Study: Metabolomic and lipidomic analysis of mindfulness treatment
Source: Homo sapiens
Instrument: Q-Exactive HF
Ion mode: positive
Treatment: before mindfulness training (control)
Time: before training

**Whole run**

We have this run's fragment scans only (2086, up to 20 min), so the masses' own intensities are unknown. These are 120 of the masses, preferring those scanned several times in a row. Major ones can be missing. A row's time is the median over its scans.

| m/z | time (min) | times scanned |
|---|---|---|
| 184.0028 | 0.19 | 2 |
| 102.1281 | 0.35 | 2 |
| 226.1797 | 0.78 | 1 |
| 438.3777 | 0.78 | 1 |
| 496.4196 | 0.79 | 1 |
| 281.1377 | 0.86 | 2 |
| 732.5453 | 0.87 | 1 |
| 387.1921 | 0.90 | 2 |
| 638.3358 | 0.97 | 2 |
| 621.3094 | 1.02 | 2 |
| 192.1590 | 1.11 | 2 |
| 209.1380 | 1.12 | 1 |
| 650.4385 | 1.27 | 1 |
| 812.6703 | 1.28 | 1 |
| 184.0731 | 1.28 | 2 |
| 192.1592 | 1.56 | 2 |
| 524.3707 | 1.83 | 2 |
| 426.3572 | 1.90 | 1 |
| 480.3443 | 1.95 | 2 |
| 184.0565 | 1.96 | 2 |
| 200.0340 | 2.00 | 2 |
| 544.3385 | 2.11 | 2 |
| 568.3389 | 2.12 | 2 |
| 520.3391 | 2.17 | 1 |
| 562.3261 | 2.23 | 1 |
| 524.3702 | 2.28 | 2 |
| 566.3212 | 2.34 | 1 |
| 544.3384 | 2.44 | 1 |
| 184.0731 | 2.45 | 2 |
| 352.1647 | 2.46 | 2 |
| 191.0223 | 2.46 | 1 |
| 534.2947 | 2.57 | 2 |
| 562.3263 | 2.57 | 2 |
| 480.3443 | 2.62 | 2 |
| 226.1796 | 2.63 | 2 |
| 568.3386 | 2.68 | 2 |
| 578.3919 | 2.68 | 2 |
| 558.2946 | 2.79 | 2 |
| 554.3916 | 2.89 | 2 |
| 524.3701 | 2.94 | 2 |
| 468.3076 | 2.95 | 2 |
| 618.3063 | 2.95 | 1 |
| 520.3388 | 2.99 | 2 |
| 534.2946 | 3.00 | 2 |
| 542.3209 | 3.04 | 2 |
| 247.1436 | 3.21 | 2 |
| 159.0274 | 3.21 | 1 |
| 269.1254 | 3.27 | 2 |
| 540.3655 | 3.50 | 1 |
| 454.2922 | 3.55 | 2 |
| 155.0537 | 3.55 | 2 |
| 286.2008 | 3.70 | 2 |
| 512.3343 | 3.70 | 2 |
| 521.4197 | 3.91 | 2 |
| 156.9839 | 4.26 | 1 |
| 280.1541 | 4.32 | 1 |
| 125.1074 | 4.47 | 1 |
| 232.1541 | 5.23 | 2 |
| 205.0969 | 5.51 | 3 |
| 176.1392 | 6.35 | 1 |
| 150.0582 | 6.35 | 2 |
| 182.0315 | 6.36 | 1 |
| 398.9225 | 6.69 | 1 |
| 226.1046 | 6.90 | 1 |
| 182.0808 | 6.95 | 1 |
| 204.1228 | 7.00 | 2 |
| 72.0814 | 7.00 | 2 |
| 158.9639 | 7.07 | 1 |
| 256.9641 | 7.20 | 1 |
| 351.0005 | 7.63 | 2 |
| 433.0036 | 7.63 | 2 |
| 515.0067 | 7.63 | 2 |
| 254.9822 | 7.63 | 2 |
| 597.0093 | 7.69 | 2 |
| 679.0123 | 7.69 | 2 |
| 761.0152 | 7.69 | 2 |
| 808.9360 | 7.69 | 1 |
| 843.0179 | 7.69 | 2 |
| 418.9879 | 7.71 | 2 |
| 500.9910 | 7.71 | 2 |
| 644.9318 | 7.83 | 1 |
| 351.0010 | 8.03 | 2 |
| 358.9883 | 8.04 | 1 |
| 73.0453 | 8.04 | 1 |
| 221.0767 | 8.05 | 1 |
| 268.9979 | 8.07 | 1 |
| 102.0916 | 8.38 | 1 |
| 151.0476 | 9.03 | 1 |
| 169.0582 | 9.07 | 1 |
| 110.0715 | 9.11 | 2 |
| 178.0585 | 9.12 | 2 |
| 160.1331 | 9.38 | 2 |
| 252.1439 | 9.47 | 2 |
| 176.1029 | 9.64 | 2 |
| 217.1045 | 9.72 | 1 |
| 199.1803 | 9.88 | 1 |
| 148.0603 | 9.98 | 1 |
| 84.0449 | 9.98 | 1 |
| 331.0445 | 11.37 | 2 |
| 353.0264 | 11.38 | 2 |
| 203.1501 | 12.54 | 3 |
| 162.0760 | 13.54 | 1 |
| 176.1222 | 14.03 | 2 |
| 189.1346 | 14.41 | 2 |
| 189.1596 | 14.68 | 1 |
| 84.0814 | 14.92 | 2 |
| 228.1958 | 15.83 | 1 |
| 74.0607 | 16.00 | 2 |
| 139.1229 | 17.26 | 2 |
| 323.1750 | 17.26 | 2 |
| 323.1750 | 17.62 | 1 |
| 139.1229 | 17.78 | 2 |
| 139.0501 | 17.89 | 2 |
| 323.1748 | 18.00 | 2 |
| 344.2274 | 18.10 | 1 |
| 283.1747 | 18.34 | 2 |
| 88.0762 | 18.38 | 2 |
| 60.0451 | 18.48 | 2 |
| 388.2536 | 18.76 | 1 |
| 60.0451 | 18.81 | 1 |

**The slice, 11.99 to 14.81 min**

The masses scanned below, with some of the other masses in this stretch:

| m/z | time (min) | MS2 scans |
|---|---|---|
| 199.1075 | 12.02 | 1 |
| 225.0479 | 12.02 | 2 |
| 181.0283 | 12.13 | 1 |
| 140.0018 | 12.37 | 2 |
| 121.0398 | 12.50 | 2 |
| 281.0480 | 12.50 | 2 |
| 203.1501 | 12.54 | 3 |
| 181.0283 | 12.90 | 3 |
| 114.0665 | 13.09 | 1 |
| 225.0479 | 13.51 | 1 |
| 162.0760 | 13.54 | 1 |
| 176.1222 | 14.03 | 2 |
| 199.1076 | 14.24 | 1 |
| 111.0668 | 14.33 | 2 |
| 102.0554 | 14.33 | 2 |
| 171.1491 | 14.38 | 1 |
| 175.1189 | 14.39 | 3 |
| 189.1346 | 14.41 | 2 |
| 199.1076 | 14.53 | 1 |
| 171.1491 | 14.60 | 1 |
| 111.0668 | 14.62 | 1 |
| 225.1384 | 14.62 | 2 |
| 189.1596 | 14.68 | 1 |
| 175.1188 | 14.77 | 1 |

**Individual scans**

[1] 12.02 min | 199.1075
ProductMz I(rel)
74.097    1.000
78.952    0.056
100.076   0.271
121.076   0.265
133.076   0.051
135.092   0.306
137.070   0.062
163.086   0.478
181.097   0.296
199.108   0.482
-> Likely formula C9H14N2O3 ([M+H]+, ion C9H15N2O3+).
Structure candidates for C9H14N2O3 [M+H]+, most likely first:
- 2-Methyl-3-(2',3',4'-trihydroxybutyl)pyrazine, Cc1nccnc1CC(O)C(O)CO (0.34)
- 4-(6-methylpyrazin-2-yl)butane-1,2,3-triol, Cc1cncc(CC(O)C(O)CO)n1 (0.09)
- none of these (0.57)
Peak formulas, by exact mass:
- 199.108 = C9H15N2O3+ (precursor)
- 181.097 = C9H13N2O2+ (loss of H2O)
- 163.086 = C9H11N2O+ (loss of 2 H2O)
- 135.092 = C8H11N2+ (loss of CH2O2 + H2O)
- 133.076 = C8H9N2+
- 121.076 = C7H9N2+ (loss of C2H6O3)
- 100.076 = C5H10NO+ (loss of C4H5NO2)
- 74.097 = C4H12N+ (loss of C5H3NO3)

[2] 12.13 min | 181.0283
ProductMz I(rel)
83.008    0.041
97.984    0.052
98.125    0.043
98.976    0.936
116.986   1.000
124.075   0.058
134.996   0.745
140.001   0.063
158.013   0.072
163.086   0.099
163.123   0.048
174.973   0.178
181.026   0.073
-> Likely calcium adduct ion: CaC6H9N2O2+.

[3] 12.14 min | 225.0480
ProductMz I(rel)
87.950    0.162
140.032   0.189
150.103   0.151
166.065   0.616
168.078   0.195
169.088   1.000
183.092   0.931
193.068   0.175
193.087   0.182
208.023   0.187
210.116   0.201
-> Mass differences fit NH3 to 208.023.

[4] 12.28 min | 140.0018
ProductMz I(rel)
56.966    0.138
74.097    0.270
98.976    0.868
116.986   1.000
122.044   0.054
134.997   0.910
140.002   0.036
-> Reads as inorganic or metal-containing ion.

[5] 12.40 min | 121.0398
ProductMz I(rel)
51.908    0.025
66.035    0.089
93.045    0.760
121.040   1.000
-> Likely formula C6H4N2O ([M+H]+, ion C6H5N2O+).
Peak formulas, by exact mass:
- 121.040 = C6H5N2O+ (precursor)
- 93.045 = C5H5N2+ (loss of CO)
- 66.035 = C4H4N+ (loss of C2HNO)

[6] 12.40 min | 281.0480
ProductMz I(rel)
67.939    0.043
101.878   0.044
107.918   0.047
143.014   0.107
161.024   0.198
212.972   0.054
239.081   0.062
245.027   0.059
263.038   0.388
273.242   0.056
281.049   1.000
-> Likely calcium adduct ion: CaC15H13O3+.

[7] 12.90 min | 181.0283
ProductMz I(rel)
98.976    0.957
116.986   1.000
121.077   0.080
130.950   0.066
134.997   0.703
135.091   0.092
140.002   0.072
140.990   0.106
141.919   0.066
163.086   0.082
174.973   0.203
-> Reads as inorganic or metal-containing ion.

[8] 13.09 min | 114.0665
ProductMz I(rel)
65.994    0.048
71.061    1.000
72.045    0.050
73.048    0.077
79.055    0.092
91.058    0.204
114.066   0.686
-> Mass differences fit HNCO to 71.061. By mass alone: 71.061 C3H7N2+.

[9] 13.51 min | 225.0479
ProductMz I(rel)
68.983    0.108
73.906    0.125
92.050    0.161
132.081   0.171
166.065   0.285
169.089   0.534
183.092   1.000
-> Not annotated.

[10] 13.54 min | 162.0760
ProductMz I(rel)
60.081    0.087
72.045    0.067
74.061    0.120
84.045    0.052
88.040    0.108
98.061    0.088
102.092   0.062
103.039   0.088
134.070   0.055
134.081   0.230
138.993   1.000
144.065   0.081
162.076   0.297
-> Composition C6H12NO4+; not identified further.

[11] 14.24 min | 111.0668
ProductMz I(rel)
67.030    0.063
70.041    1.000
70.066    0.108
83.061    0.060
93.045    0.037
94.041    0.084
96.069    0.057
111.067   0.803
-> Composition C4H7N4+; not identified further.
Peak formulas, by exact mass:
- 111.067 = C4H7N4+ (precursor)
- 94.041 = C4H4N3+ (loss of NH3)
- 67.030 = C3H3N2+ (loss of CH4N2)

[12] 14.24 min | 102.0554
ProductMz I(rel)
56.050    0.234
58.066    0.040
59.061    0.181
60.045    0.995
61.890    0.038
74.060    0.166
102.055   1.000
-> Composition C4H8NO2+; not identified further.
Peak formulas, by exact mass:
- 102.055 = C4H8NO2+ (precursor)
- 74.060 = C3H8NO+ (loss of CO)
- 60.045 = C2H6NO+ (loss of C2H2O)
- 58.066 = C3H8N+ (loss of CO2)
- 56.050 = C3H6N+ (loss of CH2O2)

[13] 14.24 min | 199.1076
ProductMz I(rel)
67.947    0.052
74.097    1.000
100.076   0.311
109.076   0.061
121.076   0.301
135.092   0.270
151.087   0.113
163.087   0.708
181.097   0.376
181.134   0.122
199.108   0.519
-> Likely formula C9H14N2O3 ([M+H]+, ion C9H15N2O3+).
Structure candidates for C9H14N2O3 [M+H]+, most likely first:
- 2-Methyl-3-(2',3',4'-trihydroxybutyl)pyrazine, Cc1nccnc1CC(O)C(O)CO (0.34)
- 4-(6-methylpyrazin-2-yl)butane-1,2,3-triol, Cc1cncc(CC(O)C(O)CO)n1 (0.09)
- none of these (0.57)
Peak formulas, by exact mass:
- 199.108 = C9H15N2O3+ (precursor)
- 181.097 = C9H13N2O2+ (loss of H2O)
- 163.087 = C9H11N2O+ (loss of 2 H2O)
- 151.087 = C8H11N2O+ (loss of CH4O2)
- 135.092 = C8H11N2+ (loss of CH2O2 + H2O)
- 121.076 = C7H9N2+ (loss of C2H6O3)
- 109.076 = C6H9N2+ (loss of C3H6O3)
- 100.076 = C5H10NO+ (loss of C4H5NO2)
- 74.097 = C4H12N+ (loss of C5H3NO3)

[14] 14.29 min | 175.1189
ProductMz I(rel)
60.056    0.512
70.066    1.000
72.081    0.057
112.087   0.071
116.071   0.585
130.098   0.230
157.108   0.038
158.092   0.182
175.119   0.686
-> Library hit: Arginine; C6H14N4O2; [M+H]+; N=C(N)NCCCC(N)C(=O)O. Compound class: Organic acids and derivatives / Carboxylic acids and derivatives.
Peak formulas, by exact mass:
- 175.119 = C6H15N4O2+ (precursor)
- 158.092 = C6H12N3O2+ (loss of NH3)
- 157.108 = C6H13N4O+ (loss of H2O)
- 130.098 = C5H12N3O+ (loss of CH3NO)
- 116.071 = C5H10NO2+ from *CCCC(N)C(=O)O
- 112.087 = C5H10N3+ (loss of CH5NO2)
- 72.081 = C4H10N+ (loss of C2H5N3O2)
- 70.066 = C4H8N+ (loss of C2H7N3O2)

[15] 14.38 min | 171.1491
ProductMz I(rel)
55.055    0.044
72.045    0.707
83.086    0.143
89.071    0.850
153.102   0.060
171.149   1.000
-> Likely formula C9H18N2O ([M+H]+, ion C9H19N2O+).
Structure candidates for C9H18N2O [M+H]+, most likely first:
- 3-Cyclohexyl-1,1-dimethylurea, CN(C)C(=O)NC1CCCCC1 (0.28)
- none of these (0.72)
Peak formulas, by exact mass:
- 171.149 = C9H19N2O+ (precursor)
- 89.071 = C3H9N2O+ (loss of C6H10)
- 83.086 = C6H11+ (loss of C3H8N2O)
- 72.045 = C3H6NO+ (loss of C6H13N)
- 55.055 = C4H7+ (loss of C5H12N2O)

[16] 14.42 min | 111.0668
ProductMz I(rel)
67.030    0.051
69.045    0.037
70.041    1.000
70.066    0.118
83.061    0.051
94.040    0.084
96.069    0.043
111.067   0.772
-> Composition C4H7N4+; not identified further.
Peak formulas, by exact mass:
- 111.067 = C4H7N4+ (precursor)
- 94.040 = C4H4N3+ (loss of NH3)
- 67.030 = C3H3N2+ (loss of CH4N2)

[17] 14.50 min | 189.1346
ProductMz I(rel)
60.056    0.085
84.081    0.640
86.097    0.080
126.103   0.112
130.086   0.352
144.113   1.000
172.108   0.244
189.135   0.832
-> Neutral formula C7H16N4O2 ([M+H]+); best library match Homoarginine, SMILES NC(N)=NCCCCC(N)C(=O)O. (Organic acids and derivatives > Carboxylic acids and derivatives).
Peak formulas, by exact mass:
- 189.135 = C7H17N4O2+ (precursor)
- 172.108 = C7H14N3O2+ (loss of NH3)
- 144.113 = C6H14N3O+ (loss of CH3NO)
- 130.086 = C6H12NO2+ from *CCCCC(N)C(=O)O
- 126.103 = C6H12N3+ (loss of CH5NO2)
- 86.097 = C5H12N+ (loss of C2H5N3O2)
- 84.081 = C5H10N+ (loss of C2H7N3O2)

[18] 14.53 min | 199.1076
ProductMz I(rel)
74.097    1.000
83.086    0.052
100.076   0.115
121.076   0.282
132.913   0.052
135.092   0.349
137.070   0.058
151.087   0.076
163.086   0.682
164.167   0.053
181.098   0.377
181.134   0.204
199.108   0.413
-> Likely formula C9H14N2O3 ([M+H]+, ion C9H15N2O3+).
Structure candidates for C9H14N2O3 [M+H]+, most likely first:
- 2-Methyl-3-(2',3',4'-trihydroxybutyl)pyrazine, Cc1nccnc1CC(O)C(O)CO (0.34)
- 4-(6-methylpyrazin-2-yl)butane-1,2,3-triol, Cc1cncc(CC(O)C(O)CO)n1 (0.09)
- none of these (0.57)
Peak formulas, by exact mass:
- 199.108 = C9H15N2O3+ (precursor)
- 181.098 = C9H13N2O2+ (loss of H2O)
- 163.086 = C9H11N2O+ (loss of 2 H2O)
- 151.087 = C8H11N2O+ (loss of CH4O2)
- 137.070 = C7H9N2O+ (loss of C2H6O2)
- 135.092 = C8H11N2+ (loss of CH2O2 + H2O)
- 121.076 = C7H9N2+ (loss of C2H6O3)
- 100.076 = C5H10NO+ (loss of C4H5NO2)
- 83.086 = C6H11+ (loss of C3H4N2O3)
- 74.097 = C4H12N+ (loss of C5H3NO3)

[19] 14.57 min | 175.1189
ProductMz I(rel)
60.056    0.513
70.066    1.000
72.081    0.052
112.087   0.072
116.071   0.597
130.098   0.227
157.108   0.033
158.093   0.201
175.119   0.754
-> Neutral formula C6H14N4O2 ([M+H]+); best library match Arginine, SMILES N=C(N)NCCCC(N)C(=O)O. Class: Organic acids and derivatives > Carboxylic acids and derivatives.
Peak formulas, by exact mass:
- 175.119 = C6H15N4O2+ (precursor)
- 158.093 = C6H12N3O2+ (loss of NH3)
- 157.108 = C6H13N4O+ (loss of H2O)
- 130.098 = C5H12N3O+ (loss of CH3NO)
- 116.071 = C5H10NO2+ from *CCCC(N)C(=O)O
- 112.087 = C5H10N3+ (loss of CH5NO2)
- 72.081 = C4H10N+ (loss of C2H5N3O2)
- 70.066 = C4H8N+ (loss of C2H7N3O2)

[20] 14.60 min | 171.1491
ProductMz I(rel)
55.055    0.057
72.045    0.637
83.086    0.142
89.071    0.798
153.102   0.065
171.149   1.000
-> Likely formula C9H18N2O ([M+H]+, ion C9H19N2O+).
Structure candidates for C9H18N2O [M+H]+, most likely first:
- 3-Cyclohexyl-1,1-dimethylurea, CN(C)C(=O)NC1CCCCC1 (0.28)
- none of these (0.72)
Peak formulas, by exact mass:
- 171.149 = C9H19N2O+ (precursor)
- 89.071 = C3H9N2O+ (loss of C6H10)
- 83.086 = C6H11+ (loss of C3H8N2O)
- 72.045 = C3H6NO+ (loss of C6H13N)
- 55.055 = C4H7+ (loss of C5H12N2O)

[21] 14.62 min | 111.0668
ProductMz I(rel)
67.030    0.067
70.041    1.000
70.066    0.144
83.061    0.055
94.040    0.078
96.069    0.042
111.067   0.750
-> Composition C4H7N4+; not identified further.
Peak formulas, by exact mass:
- 111.067 = C4H7N4+ (precursor)
- 94.040 = C4H4N3+ (loss of NH3)
- 67.030 = C3H3N2+ (loss of CH4N2)

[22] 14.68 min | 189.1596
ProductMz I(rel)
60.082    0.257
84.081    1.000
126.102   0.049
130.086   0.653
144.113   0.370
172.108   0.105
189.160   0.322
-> Composition C9H21N2O2+; not identified further. Likely class: Carboxylic acids and derivatives.
Peak formulas, by exact mass:
- 189.160 = C9H21N2O2+ (precursor)
- 130.086 = C6H12NO2+ (loss of C3H9N)
- 84.081 = C5H10N+ (loss of C4H11NO2)
- 60.082 = C3H10N+ (loss of C6H11NO2)

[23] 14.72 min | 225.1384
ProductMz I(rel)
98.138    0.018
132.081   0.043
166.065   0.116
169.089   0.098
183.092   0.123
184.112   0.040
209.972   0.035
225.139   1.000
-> Composition C15H17N2+; not identified further.
Peak formulas, by exact mass:
- 225.139 = C15H17N2+ (precursor)
- 184.112 = C13H14N+ (loss of C2H3N)
- 183.092 = C12H11N2+ (loss of C3H6)
- 169.089 = C12H11N+•
- 166.065 = C12H8N+ (loss of C3H9N)
- 132.081 = C9H10N+ (loss of C6H7N)

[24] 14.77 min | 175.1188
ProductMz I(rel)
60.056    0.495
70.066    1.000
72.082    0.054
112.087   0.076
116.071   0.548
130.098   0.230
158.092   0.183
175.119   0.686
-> Arginine, C6H14N4O2, [M+H]+, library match (level 2). SMILES N=C(N)NCCCC(N)C(=O)O. (Organic acids and derivatives / Carboxylic acids and derivatives).
Peak formulas, by exact mass:
- 175.119 = C6H15N4O2+ (precursor)
- 158.092 = C6H12N3O2+ (loss of NH3)
- 130.098 = C5H12N3O+ (loss of CH3NO)
- 116.071 = C5H10NO2+ from *CCCC(N)C(=O)O
- 112.087 = C5H10N3+ (loss of CH5NO2)
- 72.082 = C4H10N+ (loss of C2H5N3O2)
- 70.066 = C4H8N+ (loss of C2H7N3O2)

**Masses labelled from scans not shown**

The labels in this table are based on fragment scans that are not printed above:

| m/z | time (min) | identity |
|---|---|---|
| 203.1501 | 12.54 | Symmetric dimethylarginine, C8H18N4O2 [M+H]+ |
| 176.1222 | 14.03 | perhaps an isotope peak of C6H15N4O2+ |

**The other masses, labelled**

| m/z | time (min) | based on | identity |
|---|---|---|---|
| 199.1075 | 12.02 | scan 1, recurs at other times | probably C9H14N2O3 [M+H]+ (perhaps background, or a peak's tail) |
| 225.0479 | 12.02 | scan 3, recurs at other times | unknown (perhaps background, or a peak's tail) |
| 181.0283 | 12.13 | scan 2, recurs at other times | probably a calcium adduct ion (perhaps background, or a peak's tail) |
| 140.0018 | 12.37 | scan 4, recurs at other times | probably an inorganic or metal-containing ion (perhaps background, or a peak's tail) |
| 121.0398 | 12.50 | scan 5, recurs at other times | probably C6H4N2O [M+H]+ (perhaps background, or a peak's tail) |
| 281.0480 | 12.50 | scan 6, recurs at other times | probably a calcium adduct ion (perhaps background, or a peak's tail) |
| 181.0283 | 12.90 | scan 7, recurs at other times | probably an inorganic or metal-containing ion (perhaps background, or a peak's tail) |
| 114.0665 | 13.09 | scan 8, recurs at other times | unknown (perhaps background, or a peak's tail) |
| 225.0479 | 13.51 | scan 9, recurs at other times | unknown (perhaps background, or a peak's tail) |
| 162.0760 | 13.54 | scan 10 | probably C6H12NO4+ |
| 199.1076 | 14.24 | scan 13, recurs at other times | probably C9H14N2O3 [M+H]+ (perhaps background, or a peak's tail) |
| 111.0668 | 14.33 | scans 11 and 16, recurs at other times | C4H7N4+ (perhaps background, or a peak's tail) |
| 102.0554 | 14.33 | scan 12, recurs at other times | C4H8NO2+ (perhaps background, or a peak's tail) |
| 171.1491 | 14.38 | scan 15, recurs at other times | probably C9H18N2O [M+H]+ (perhaps background, or a peak's tail) |
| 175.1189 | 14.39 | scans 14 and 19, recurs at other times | putatively Arginine, C6H14N4O2 [M+H]+ (perhaps background, or a peak's tail) |
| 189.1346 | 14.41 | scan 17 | putatively Homoarginine, C7H16N4O2 [M+H]+ |
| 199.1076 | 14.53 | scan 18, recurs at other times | probably C9H14N2O3 [M+H]+ (perhaps background, or a peak's tail) |
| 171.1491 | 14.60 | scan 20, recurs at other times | probably C9H18N2O [M+H]+ (perhaps background, or a peak's tail) |
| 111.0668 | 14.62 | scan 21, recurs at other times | C4H7N4+ (perhaps background, or a peak's tail) |
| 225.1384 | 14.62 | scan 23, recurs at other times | C15H17N2+ (perhaps background, or a peak's tail) |
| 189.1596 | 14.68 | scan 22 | C9H21N2O2+ |
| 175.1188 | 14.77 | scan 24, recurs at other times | putatively Arginine, C6H14N4O2 [M+H]+ (perhaps background, or a peak's tail) |